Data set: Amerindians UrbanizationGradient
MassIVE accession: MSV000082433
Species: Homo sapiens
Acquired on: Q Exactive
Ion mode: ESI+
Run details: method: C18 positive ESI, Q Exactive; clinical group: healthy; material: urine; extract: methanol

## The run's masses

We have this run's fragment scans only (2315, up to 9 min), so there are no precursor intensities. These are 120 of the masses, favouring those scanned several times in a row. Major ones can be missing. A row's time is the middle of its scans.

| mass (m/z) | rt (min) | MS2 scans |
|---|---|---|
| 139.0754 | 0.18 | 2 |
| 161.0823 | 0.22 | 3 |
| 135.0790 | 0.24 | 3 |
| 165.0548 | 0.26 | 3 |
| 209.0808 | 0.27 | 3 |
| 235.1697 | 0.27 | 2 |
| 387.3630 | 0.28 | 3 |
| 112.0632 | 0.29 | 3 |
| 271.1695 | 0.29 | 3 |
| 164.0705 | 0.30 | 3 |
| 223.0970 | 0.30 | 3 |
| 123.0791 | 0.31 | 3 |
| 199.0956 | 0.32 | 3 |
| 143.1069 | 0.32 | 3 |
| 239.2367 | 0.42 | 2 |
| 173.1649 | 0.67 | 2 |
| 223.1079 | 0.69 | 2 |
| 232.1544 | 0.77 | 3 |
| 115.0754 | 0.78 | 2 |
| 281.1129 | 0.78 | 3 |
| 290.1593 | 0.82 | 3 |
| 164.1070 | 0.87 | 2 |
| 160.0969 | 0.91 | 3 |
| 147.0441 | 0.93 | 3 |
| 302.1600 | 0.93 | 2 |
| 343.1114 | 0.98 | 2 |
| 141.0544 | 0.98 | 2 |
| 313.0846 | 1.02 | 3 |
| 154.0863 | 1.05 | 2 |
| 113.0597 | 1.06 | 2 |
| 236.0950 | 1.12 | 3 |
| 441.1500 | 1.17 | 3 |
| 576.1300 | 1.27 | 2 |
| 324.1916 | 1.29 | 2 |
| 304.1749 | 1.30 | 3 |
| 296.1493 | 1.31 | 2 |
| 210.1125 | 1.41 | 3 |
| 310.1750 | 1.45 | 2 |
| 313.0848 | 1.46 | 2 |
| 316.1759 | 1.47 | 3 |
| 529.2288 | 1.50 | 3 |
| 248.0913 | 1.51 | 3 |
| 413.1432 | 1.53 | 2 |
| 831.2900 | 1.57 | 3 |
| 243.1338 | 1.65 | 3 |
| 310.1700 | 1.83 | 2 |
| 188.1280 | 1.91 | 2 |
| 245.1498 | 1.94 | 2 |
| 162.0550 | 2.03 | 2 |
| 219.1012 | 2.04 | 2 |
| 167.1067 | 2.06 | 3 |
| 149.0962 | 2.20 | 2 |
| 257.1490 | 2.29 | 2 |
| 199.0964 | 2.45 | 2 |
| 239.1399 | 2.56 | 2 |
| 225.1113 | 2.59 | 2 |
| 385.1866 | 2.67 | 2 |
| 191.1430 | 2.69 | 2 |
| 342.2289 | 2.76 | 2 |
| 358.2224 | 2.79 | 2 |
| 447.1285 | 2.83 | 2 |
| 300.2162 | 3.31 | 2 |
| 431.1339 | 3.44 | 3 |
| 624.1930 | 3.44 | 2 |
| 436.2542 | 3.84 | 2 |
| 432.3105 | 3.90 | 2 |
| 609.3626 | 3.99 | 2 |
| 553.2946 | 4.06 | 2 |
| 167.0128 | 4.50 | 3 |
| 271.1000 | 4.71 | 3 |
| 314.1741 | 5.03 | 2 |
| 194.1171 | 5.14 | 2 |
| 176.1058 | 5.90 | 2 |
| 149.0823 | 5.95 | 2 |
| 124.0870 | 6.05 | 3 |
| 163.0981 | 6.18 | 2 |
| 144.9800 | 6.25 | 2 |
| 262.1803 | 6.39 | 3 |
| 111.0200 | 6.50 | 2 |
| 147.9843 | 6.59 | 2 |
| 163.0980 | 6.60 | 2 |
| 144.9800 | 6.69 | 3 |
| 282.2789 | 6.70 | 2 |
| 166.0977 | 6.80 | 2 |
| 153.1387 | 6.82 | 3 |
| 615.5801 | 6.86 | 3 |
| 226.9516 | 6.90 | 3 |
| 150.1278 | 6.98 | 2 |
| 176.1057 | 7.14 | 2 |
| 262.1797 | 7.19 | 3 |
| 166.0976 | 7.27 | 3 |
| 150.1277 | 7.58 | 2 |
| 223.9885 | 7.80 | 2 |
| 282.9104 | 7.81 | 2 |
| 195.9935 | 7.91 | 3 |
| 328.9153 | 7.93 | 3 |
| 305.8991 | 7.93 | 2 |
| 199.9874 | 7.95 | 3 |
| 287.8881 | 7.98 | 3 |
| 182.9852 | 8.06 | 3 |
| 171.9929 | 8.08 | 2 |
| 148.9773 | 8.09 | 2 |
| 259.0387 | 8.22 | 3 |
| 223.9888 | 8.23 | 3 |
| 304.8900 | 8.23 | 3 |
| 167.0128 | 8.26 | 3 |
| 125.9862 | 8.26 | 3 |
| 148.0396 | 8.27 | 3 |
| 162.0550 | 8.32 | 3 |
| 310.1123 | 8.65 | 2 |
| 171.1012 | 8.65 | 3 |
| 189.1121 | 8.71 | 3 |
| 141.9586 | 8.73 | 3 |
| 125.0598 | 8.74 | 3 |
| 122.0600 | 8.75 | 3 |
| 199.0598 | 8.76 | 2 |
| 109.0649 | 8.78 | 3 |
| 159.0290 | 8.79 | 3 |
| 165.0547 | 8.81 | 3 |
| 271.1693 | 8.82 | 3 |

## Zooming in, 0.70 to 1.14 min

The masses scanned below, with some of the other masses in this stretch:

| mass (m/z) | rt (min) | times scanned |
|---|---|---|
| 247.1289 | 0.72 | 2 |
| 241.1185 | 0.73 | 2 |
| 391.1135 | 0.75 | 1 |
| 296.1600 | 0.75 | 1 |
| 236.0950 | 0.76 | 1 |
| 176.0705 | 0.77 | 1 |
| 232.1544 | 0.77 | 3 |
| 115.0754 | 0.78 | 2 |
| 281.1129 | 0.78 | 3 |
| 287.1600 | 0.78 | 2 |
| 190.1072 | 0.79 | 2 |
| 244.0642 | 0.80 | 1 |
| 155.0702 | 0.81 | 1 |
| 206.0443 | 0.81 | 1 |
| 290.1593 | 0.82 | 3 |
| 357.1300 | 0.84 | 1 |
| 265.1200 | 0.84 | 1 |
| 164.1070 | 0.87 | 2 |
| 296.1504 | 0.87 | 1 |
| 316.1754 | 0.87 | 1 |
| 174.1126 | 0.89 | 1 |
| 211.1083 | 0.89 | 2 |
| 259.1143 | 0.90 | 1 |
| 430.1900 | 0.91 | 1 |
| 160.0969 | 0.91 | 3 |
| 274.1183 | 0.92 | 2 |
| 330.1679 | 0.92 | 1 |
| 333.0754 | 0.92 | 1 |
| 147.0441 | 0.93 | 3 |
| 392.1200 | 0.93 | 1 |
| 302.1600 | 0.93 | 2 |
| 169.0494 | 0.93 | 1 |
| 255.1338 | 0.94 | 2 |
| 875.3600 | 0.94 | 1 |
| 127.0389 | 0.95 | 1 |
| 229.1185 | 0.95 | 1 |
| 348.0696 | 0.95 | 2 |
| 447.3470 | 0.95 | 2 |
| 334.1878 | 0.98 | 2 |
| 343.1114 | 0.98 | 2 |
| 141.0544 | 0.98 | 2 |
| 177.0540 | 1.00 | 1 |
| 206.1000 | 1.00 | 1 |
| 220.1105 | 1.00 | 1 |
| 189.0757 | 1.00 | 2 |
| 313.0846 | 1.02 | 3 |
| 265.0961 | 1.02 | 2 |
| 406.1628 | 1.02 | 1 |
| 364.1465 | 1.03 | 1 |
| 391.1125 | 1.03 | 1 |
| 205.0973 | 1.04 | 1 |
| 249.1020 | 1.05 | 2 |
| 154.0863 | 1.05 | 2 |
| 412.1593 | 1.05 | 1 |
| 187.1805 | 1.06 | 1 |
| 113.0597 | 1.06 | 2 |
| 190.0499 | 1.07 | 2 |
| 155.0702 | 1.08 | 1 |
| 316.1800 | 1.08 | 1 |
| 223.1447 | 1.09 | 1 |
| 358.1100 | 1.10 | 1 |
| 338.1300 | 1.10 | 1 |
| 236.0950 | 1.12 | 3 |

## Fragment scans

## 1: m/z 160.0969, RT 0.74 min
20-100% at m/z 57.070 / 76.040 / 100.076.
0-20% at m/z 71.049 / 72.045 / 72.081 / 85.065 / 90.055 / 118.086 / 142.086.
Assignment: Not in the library, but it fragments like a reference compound (CCCCC(=O)NCCC(=O)O) offset by -14.0157 = -CH2. Formula C7H13NO3, [M+H]+. The scaffold is a hypothesis.
Peaks: 57.070 C4H9+ (loss of C3H5NO3) | 71.049 C4H7O+ (loss of C3H7NO2) | 72.045 C3H6NO+ (loss of C4H8O2) | 76.040 C2H6NO2+ (loss of C5H8O) | 85.065 C5H9O+ (loss of C2H5NO2) | 90.055 C3H8NO2+ (loss of C4H6O) | 100.076 C5H10NO+ (loss of C2H4O2) | 118.086 C5H12NO2+ (loss of C2H2O) | 142.086 C7H12NO2+ (loss of H2O)

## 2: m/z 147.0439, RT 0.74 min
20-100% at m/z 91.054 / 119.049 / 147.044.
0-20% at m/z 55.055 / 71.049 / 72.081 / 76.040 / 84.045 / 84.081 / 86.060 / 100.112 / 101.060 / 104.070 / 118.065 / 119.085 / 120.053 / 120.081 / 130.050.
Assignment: The ion is C9H7O2+. Estimated probability 1.00.
Peaks: 91.054 C7H7+ (loss of C2O2) | 119.049 C8H7O+ (loss of CO) | 147.044 C9H7O2+ precursor

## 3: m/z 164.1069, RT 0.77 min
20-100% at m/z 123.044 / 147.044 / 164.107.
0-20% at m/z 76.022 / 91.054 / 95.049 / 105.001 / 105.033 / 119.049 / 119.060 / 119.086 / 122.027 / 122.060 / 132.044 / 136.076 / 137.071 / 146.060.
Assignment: Best ion formula, uncertain: C10H14NO+. May be an in-source fragment.

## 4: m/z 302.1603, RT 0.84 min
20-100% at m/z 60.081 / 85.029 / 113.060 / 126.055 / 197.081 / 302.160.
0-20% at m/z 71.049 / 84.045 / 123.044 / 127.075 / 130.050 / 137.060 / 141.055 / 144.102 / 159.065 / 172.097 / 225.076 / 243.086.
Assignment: [M+H]+ of CAR 7:2;O2, C14H23NO6 (rule-based lipid annotation). Only the carbons, unsaturation and extra oxygens of the chain are known.
Peaks: 60.081 C3H10N+ | 71.049 C4H7O+ | 84.045 C4H6NO+ | 85.029 C4H5O2+ | 113.060 C6H9O2+ (loss of C8H15NO4) | 123.044 C7H7O2+ (loss of C7H17NO4) | 126.055 C6H8NO2+ (loss of C8H16O4) | 127.075 C7H11O2+ (loss of C7H13NO4) | 130.050 C5H8NO3+ (loss of C9H16O3) | 137.060 C8H9O2+ (loss of C6H15NO4) | 141.055 C7H9O3+ (loss of C7H15NO3) | 144.102 C7H14NO2+ (loss of C7H10O4) | 159.065 C7H11O4+ (loss of C7H13NO2) | 172.097 C8H14NO3+ (loss of C6H10O3) | 197.081 C10H13O4+ (loss of C4H11NO2) | 225.076 C11H13O5+ | 243.086 C11H15O6+ (loss of C3H9N) | 302.160 C14H24NO6+ precursor

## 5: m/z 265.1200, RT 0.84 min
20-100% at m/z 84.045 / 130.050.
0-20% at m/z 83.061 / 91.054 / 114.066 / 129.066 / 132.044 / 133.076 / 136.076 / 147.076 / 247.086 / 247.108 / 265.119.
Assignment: Phenylacetylglutamine, NC(=O)CCC(NC(=O)Cc1ccccc1)C(=O)O; C13H16N2O4, [M+H]+. No standard was run. Estimated probability 0.93. Class: Carboxylic acids and derivatives.
Peaks: 83.061 C4H7N2+ (loss of C9H10O4) | 84.045 C4H6NO+ (loss of C9H11NO3) | 91.054 C7H7+ benzyl/tropylium | 129.066 C5H9N2O2+ (loss of C8H8O2) | 130.050 C5H8NO3+ from *C(CCC(N)=O)C(=O)O | 132.044 C8H6NO+ (loss of C5H11NO3) | 133.076 C8H9N2+ (loss of C5H8O4) | 136.076 C8H10NO+ from *NC(=O)Cc1ccccc1 | 147.076 C5H11N2O3+ from *NC(CCC(N)=O)C(=O)O | 247.108 C13H15N2O3+ (loss of H2O) | 265.119 C13H17N2O4+ precursor
Possible structures for C13H16N2O4 [M+H]+ (probability): Phenylacetylglutamine, NC(=O)CCC(NC(=O)Cc1ccccc1)C(=O)O, p=0.93 | other, p=0.07

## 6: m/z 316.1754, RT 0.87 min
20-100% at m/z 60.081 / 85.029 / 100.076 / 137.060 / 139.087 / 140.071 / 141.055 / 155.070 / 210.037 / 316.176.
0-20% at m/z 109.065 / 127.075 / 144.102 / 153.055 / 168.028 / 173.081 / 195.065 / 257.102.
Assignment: Fragments are those of a acylcarnitine. Mass fits CAR 8:2;O2, C15H25NO6, as [M+H]+.
Peaks: 60.081 C3H10N+ | 85.029 C4H5O2+ | 100.076 C5H10NO+ | 109.065 C7H9O+ | 127.075 C7H11O2+ (loss of C8H15NO4) | 137.060 C8H9O2+ (loss of C7H17NO4) | 140.071 C7H10NO2+ (loss of C8H16O4) | 141.055 C7H9O3+ (loss of C8H17NO3) | 144.102 C7H14NO2+ (loss of C8H12O4) | 153.055 C8H9O3+ (loss of C7H17NO3) | 155.070 C8H11O3+ (loss of C7H15NO3) | 173.081 C8H13O4+ (loss of C7H13NO2) | 257.102 C12H17O6+ (loss of C3H9N) | 316.176 C15H26NO6+ precursor

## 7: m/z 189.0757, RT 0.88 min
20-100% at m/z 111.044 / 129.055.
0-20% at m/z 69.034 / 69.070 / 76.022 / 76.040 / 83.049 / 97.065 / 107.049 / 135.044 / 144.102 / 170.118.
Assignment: Likely formula C8H12O5 ([M+H]+, ion C8H13O5+). Estimated probability 0.70.
Peaks: 69.034 C4H5O+ (loss of C4H8O4) | 69.070 C5H9+ (loss of C3H4O5) | 83.049 C5H7O+ (loss of C3H6O4) | 97.065 C6H9O+ (loss of C2H4O4) | 107.049 C7H7O+ | 111.044 C6H7O2+ (loss of C2H6O3) | 129.055 C6H9O3+ (loss of C2H4O2) | 135.044 C8H7O2+ (loss of 3 H2O)
Possible structures for C8H12O5 [M+H]+ (probability): 2-[(2S,5R)-5-(carboxymethyl)oxolan-2-yl]acetic acid, O=C(O)CC1CCC(CC(=O)O)O1, p=0.41 | other, p=0.59

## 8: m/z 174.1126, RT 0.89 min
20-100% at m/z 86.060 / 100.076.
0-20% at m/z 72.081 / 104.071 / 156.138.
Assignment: Likely formula C8H15NO3 ([M+H]+, ion C8H16NO3+). Estimated probability 0.95.
Peaks: 72.081 C4H10N+ (loss of C4H6O3) | 86.060 C4H8NO+ (loss of C4H8O2) | 100.076 C5H10NO+ (loss of C3H6O2) | 104.071 C4H10NO2+ (loss of C4H6O)

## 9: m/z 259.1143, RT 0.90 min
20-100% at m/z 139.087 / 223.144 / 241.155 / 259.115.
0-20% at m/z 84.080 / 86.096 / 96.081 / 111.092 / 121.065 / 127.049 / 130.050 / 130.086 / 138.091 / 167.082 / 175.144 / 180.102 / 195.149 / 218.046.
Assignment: Fragments with one fitting formula: 121.065 C8H9O+, 84.080 C5H10N+.

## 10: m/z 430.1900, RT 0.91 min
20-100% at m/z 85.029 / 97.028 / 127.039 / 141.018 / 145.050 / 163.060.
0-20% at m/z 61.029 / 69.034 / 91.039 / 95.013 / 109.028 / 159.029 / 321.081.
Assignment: Fragments with one fitting formula: 127.039 C6H7O3+, 109.028 C6H5O2+, 97.028 C5H5O2+, 91.039 C3H7O3+, 85.029 C4H5O2+, 69.034 C4H5O+. Candidate ion formulas, none certain: C20H32NO7S+ 0.09.

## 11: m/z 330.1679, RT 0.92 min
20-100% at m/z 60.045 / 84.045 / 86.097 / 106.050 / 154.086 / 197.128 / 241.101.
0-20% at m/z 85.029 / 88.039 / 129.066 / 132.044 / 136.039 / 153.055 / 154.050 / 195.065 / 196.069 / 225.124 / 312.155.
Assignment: The ion is C14H24N3O6+. Estimated probability 0.97.
Peaks: 60.045 C2H6NO+ | 84.045 C4H6NO+ | 85.029 C4H5O2+ | 86.097 C5H12N+ | 88.039 C3H6NO2+ | 106.050 C3H8NO3+ | 129.066 C5H9N2O2+ | 132.044 C8H6NO+ | 136.039 C7H6NO2+ (loss of C7H18N2O4) | 153.055 C8H9O3+ (loss of C6H15N3O3) | 154.050 C7H8NO3+ (loss of C7H16N2O3) | 154.086 C8H12NO2+ (loss of C6H12N2O4) | 195.065 C10H11O4+ (loss of C4H13N3O2) | 197.128 C10H17N2O2+ (loss of C4H7NO4) | 225.124 C11H17N2O3+ (loss of C3H7NO3) | 312.155 C14H22N3O5+ (loss of H2O)

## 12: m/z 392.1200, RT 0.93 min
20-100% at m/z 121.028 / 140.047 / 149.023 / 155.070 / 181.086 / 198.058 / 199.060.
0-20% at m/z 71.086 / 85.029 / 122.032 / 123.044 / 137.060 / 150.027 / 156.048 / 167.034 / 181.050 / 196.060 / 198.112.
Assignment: Fragments with one fitting formula: 155.070 C8H11O3+, 123.044 C7H7O2+, 85.029 C4H5O2+, 71.086 C5H11+.

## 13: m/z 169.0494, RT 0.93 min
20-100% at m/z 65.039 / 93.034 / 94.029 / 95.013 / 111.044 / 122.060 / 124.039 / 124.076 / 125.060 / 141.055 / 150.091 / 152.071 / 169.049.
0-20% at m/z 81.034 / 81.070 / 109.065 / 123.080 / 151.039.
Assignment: The ion is C8H9O4+. Estimated probability 1.00.
Peaks: 65.039 C5H5+ (loss of C3H4O4) | 81.034 C5H5O+ (loss of C3H4O3) | 81.070 C6H9+ (loss of C2O4) | 93.034 C6H5O+ (loss of C2H4O3) | 95.013 C5H3O2+ (loss of C3H6O2) | 111.044 C6H7O2+ (loss of C2H2O2) | 125.060 C7H9O2+ (loss of CO2) | 141.055 C7H9O3+ (loss of CO) | 151.039 C8H7O3+ (loss of H2O) | 169.049 C8H9O4+ precursor

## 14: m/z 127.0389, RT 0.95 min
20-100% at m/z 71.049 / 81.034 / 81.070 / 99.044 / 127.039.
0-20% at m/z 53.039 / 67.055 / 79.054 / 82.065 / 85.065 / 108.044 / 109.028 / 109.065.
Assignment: The ion is C6H7O3+. Estimated probability 1.00.
Peaks: 53.039 C4H5+ (loss of C2H2O3) | 71.049 C4H7O+ (loss of C2O2) | 81.034 C5H5O+ (loss of CH2O2) | 99.044 C5H7O2+ (loss of CO) | 109.028 C6H5O2+ (loss of H2O) | 127.039 C6H7O3+ precursor

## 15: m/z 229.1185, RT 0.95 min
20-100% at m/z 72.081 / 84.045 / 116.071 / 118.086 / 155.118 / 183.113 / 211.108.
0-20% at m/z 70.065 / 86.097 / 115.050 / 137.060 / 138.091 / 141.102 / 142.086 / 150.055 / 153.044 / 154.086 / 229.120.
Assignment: The ion is C10H17N2O4+. Estimated probability 1.00. Class: Carboxylic acids and derivatives.
Peaks: 70.065 C4H8N+ (loss of C6H9NO4) | 72.081 C4H10N+ (loss of C6H7NO4) | 84.045 C4H6NO+ (loss of C6H11NO3) | 86.097 C5H12N+ (loss of C5H5NO4) | 115.050 C4H7N2O2+ (loss of C6H10O2) | 116.071 C5H10NO2+ (loss of C5H7NO2) | 118.086 C5H12NO2+ (loss of C5H5NO2) | 137.060 C8H9O2+ (loss of C2H8N2O2) | 138.091 C8H12NO+ (loss of C2H5NO3) | 141.102 C7H13N2O+ (loss of C3H4O3) | 142.086 C7H12NO2+ (loss of C3H5NO2) | 150.055 C8H8NO2+ | 154.086 C8H12NO2+ (loss of C2H5NO2) | 155.118 C8H15N2O+ (loss of C2H2O3) | 183.113 C9H15N2O2+ (loss of CH2O2) | 211.108 C10H15N2O3+ (loss of H2O) | 229.120 C10H17N2O4+ precursor
Possible structures for C10H16N2O4 [M+H]+ (probability): Pyroglutamylvaline, CC(C)C(NC(=O)C1CCC(=O)N1)C(=O)O, p=0.29 | 3-(3,6-dioxo-5-propan-2-ylpiperazin-2-yl)propanoic acid, CC(C)C1NC(=O)C(CCC(=O)O)NC1=O, p=0.07 | other, p=0.64

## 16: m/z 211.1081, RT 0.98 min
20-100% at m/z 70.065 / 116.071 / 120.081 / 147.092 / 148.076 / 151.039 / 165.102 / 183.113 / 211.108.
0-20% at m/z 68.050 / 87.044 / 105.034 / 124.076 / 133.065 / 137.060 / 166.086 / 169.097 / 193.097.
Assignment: The ion is C10H15N2O3+. Estimated probability 0.94. Class: Carboxylic acids and derivatives.
Peaks: 68.050 C4H6N+ (loss of C6H9NO3) | 70.065 C4H8N+ (loss of C6H7NO3) | 87.044 C4H7O2+ (loss of C6H8N2O) | 105.034 C7H5O+ (loss of C3H10N2O2) | 116.071 C5H10NO2+ (loss of C5H5NO) | 120.081 C8H10N+ (loss of C2H5NO3) | 124.076 C7H10NO+ (loss of C3H5NO2) | 133.065 C9H9O+ (loss of CH6N2O2) | 137.060 C8H9O2+ (loss of C2H6N2O) | 147.092 C9H11N2+ (loss of CH2O2 + H2O) | 148.076 C9H10NO+ (loss of CH5NO2) | 151.039 C8H7O3+ (loss of C2H8N2) | 165.102 C9H13N2O+ (loss of CH2O2) | 166.086 C9H12NO2+ (loss of CH3NO) | 169.097 C8H13N2O2+ (loss of C2H2O) | 183.113 C9H15N2O2+ (loss of CO) | 193.097 C10H13N2O2+ (loss of H2O) | 211.108 C10H15N2O3+ precursor

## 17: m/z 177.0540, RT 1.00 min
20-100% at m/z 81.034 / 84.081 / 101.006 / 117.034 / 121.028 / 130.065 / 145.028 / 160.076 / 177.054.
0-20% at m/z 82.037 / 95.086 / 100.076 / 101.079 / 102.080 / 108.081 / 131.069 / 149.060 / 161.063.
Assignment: Losses from the precursor: CO to 149.060, CH4O to 145.028, C2H4O2 to 117.034. Fragments with one fitting formula: 100.076 C5H10NO+, 81.034 C5H5O+.

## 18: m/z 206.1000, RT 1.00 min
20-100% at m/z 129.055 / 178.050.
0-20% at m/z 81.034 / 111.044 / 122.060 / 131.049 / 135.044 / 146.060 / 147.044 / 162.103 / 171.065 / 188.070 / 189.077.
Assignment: Not annotated.

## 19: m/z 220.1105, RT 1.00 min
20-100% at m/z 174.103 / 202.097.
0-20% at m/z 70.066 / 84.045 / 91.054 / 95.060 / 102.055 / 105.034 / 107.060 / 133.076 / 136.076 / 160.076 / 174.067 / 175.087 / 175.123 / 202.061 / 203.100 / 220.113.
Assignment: Fragments with one fitting formula: 91.054 C7H7+.

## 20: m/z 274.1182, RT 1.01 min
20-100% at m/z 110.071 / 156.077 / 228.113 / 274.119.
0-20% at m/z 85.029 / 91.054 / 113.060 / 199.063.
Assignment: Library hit: O=C(Cc1ccccc1)NC(Cc1cnc[nH]1)C(=O)O; C14H15N3O3; [M+H]+. Stereochemistry is not determined.
Peaks: 91.054 C7H7+ benzyl/tropylium | 110.071 C5H8N3+ histidine immonium | 156.077 C6H10N3O2+ from *NC(Cc1cnc[nH]1)C(=O)O | 228.113 C13H14N3O+ (loss of CH2O2) | 274.119 C14H16N3O3+ precursor

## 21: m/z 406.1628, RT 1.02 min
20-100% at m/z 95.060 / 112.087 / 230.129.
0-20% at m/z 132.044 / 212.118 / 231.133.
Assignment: Fragments with one fitting formula: 112.087 C5H10N3+, 95.060 C5H7N2+.

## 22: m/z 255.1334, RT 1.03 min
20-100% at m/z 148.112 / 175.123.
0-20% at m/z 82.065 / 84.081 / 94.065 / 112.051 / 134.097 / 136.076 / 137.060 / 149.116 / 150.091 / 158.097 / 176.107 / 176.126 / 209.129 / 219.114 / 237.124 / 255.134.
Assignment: [M+H]+ of C12H18N2O4; best candidate, uncertain: pyrraline, NC(CCCCn1c(C=O)ccc1CO)C(=O)O. Estimated probability 0.69.
Peaks: 82.065 C5H8N+ (loss of C7H11NO4) | 84.081 C5H10N+ (loss of C7H9NO4) | 94.065 C6H8N+ (loss of C6H11NO4) | 134.097 C9H12N+ (loss of C3H7NO4) | 136.076 C8H10NO+ (loss of C4H9NO3) | 137.060 C8H9O2+ (loss of C4H10N2O2) | 148.112 C10H14N+ (loss of C2H5NO4) | 150.091 C9H12NO+ (loss of C3H7NO3) | 158.097 C11H12N+ | 175.123 C11H15N2+ (loss of CH4O4) | 176.107 C11H14NO+ (loss of CH5NO3) | 209.129 C11H17N2O2+ (loss of CH2O2) | 219.114 C12H15N2O2+ (loss of 2 H2O) | 237.124 C12H17N2O3+ (loss of H2O) | 255.134 C12H19N2O4+ precursor
Possible structures for C12H18N2O4 [M+H]+ (probability): pyrraline, NC(CCCCn1c(C=O)ccc1CO)C(=O)O, p=0.69 | NC(CCCCc1cc(CO)[nH]c1C=O)C(=O)O, p=0.04 | other, p=0.27

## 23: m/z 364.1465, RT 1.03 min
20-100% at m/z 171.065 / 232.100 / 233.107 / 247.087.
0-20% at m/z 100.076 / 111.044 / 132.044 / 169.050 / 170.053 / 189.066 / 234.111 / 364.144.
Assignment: Likely formula C24H17N3O ([M+H]+, ion C24H18N3O+). Estimated probability 0.96. Class: Indoles and derivatives.
Peaks: 132.044 C8H6NO+ | 232.100 C16H12N2+• | 233.107 C16H13N2+ (loss of C8H5NO) | 247.087 C16H11N2O+ (loss of C8H7N) | 364.144 C24H18N3O+ precursor

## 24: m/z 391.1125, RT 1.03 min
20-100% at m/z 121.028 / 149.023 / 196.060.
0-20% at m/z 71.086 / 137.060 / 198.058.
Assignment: The ion is C18H19N2O8+. Estimated probability 0.98.
Peaks: 71.086 C5H11+ | 121.028 C7H5O2+ | 137.060 C8H9O2+ | 149.023 C8H5O3+ | 196.060 C9H10NO4+ (loss of C9H9NO4)

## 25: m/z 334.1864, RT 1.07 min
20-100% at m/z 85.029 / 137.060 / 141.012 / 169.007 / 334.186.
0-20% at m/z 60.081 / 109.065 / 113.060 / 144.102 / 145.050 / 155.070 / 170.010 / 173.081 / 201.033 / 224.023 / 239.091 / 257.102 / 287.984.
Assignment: Probably CAR 8:1;O3, C15H27NO7, as [M+H]+. Estimated probability 0.86.
Peaks: 60.081 C3H10N+ | 85.029 C4H5O2+ | 109.065 C7H9O+ | 113.060 C6H9O2+ | 137.060 C8H9O2+ | 144.102 C7H14NO2+ (loss of C8H14O5) | 145.050 C6H9O4+ (loss of C9H19NO3) | 155.070 C8H11O3+ (loss of C7H17NO4) | 173.081 C8H13O4+ (loss of C7H15NO3) | 239.091 C12H15O5+ | 257.102 C12H17O6+ | 334.186 C15H28NO7+ precursor

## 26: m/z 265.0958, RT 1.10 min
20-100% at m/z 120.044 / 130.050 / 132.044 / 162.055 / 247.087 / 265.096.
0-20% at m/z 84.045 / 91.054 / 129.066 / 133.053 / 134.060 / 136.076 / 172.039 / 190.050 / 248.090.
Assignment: Likely formula C16H12N2O2 ([M+H]+, ion C16H13N2O2+). Estimated probability 0.99.
Peaks: 84.045 C4H6NO+ (loss of C12H7NO) | 91.054 C7H7+ (loss of C9H6N2O2) | 120.044 C7H6NO+ (loss of C9H7NO) | 132.044 C8H6NO+ (loss of C8H7NO) | 134.060 C8H8NO+ (loss of C8H5NO) | 162.055 C9H8NO2+ (loss of C7H5N) | 172.039 C10H6NO2+ (loss of C6H7N) | 247.087 C16H11N2O+ (loss of H2O) | 265.096 C16H13N2O2+ precursor
Possible structures for C16H12N2O2 [M+H]+ (probability): 2-(3-oxo-1,2-dihydroindol-2-yl)-1,2-dihydroindol-3-one, O=C1c2ccccc2NC1C1Nc2ccccc2C1=O, p=0.11 | 1-(3-oxo-1,2-dihydroindol-2-yl)-2H-indol-3-one, O=C1CN(C2Nc3ccccc3C2=O)c2ccccc21, p=0.03 | other, p=0.86

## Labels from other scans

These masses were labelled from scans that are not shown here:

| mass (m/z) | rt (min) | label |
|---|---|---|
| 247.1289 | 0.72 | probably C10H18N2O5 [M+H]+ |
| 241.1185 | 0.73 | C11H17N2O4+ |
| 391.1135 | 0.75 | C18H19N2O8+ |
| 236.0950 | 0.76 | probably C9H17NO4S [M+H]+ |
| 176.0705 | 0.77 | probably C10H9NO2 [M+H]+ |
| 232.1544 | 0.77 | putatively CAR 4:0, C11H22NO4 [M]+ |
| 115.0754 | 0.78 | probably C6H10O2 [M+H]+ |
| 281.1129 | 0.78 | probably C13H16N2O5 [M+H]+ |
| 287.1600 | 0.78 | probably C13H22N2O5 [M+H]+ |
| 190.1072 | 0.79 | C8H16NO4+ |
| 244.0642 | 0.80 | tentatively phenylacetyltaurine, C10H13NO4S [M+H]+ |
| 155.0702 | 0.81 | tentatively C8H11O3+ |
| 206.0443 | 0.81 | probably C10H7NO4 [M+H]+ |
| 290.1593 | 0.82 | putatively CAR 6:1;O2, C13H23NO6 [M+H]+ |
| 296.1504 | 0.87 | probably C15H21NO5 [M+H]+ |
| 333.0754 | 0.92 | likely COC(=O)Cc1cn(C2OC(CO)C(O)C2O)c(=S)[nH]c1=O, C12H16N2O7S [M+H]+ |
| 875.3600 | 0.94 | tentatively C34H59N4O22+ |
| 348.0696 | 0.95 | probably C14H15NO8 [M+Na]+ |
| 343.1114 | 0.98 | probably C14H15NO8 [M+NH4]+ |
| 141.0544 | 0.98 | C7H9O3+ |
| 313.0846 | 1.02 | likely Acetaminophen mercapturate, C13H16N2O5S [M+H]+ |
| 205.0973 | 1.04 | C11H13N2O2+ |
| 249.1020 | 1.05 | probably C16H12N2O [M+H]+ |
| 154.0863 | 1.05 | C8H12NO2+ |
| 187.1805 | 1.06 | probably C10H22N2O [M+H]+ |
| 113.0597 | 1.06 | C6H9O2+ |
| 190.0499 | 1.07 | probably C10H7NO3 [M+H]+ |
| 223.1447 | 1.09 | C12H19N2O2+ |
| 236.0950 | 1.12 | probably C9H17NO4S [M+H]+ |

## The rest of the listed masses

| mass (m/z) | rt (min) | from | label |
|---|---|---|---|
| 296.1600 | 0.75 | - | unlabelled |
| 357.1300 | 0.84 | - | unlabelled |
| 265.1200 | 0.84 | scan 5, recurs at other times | Phenylacetylglutamine, C13H16N2O4 [M+H]+ (perhaps background, or a peak's tail) |
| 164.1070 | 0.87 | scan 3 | tentatively C10H14NO+ |
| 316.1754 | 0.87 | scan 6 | CAR 8:2;O2, C15H25NO6 [M+H]+ |
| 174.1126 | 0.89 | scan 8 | probably C8H15NO3 [M+H]+ |
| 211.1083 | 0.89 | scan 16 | C10H15N2O3+ |
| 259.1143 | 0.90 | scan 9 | unlabelled |
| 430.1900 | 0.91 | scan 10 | unlabelled |
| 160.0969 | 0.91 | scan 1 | probably C7H13NO3 [M+H]+ |
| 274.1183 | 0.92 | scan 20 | putatively O=C(Cc1ccccc1)NC(Cc1cnc[nH]1)C(=O)O, C14H15N3O3 [M+H]+ |
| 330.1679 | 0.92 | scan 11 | C14H24N3O6+ |
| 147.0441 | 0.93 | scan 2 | C9H7O2+ |
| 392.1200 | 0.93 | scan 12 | unlabelled |
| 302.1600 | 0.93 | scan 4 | CAR 7:2;O2, C14H23NO6 [M+H]+ |
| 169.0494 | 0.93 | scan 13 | C8H9O4+ |
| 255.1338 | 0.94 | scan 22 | tentatively pyrraline, C12H18N2O4 [M+H]+ |
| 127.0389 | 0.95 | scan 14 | C6H7O3+ |
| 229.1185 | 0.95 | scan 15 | C10H17N2O4+ |
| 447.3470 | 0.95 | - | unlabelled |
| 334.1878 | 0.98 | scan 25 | likely CAR 8:1;O3, C15H27NO7 [M+H]+ |
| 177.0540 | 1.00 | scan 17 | unlabelled |
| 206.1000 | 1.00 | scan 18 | unlabelled |
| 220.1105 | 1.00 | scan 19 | unlabelled |
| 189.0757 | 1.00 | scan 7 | probably C8H12O5 [M+H]+ |
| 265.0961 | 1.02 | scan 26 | probably C16H12N2O2 [M+H]+ |
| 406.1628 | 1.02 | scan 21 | unlabelled |
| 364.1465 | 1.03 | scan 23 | probably C24H17N3O [M+H]+ |
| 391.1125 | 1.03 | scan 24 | C18H19N2O8+ |
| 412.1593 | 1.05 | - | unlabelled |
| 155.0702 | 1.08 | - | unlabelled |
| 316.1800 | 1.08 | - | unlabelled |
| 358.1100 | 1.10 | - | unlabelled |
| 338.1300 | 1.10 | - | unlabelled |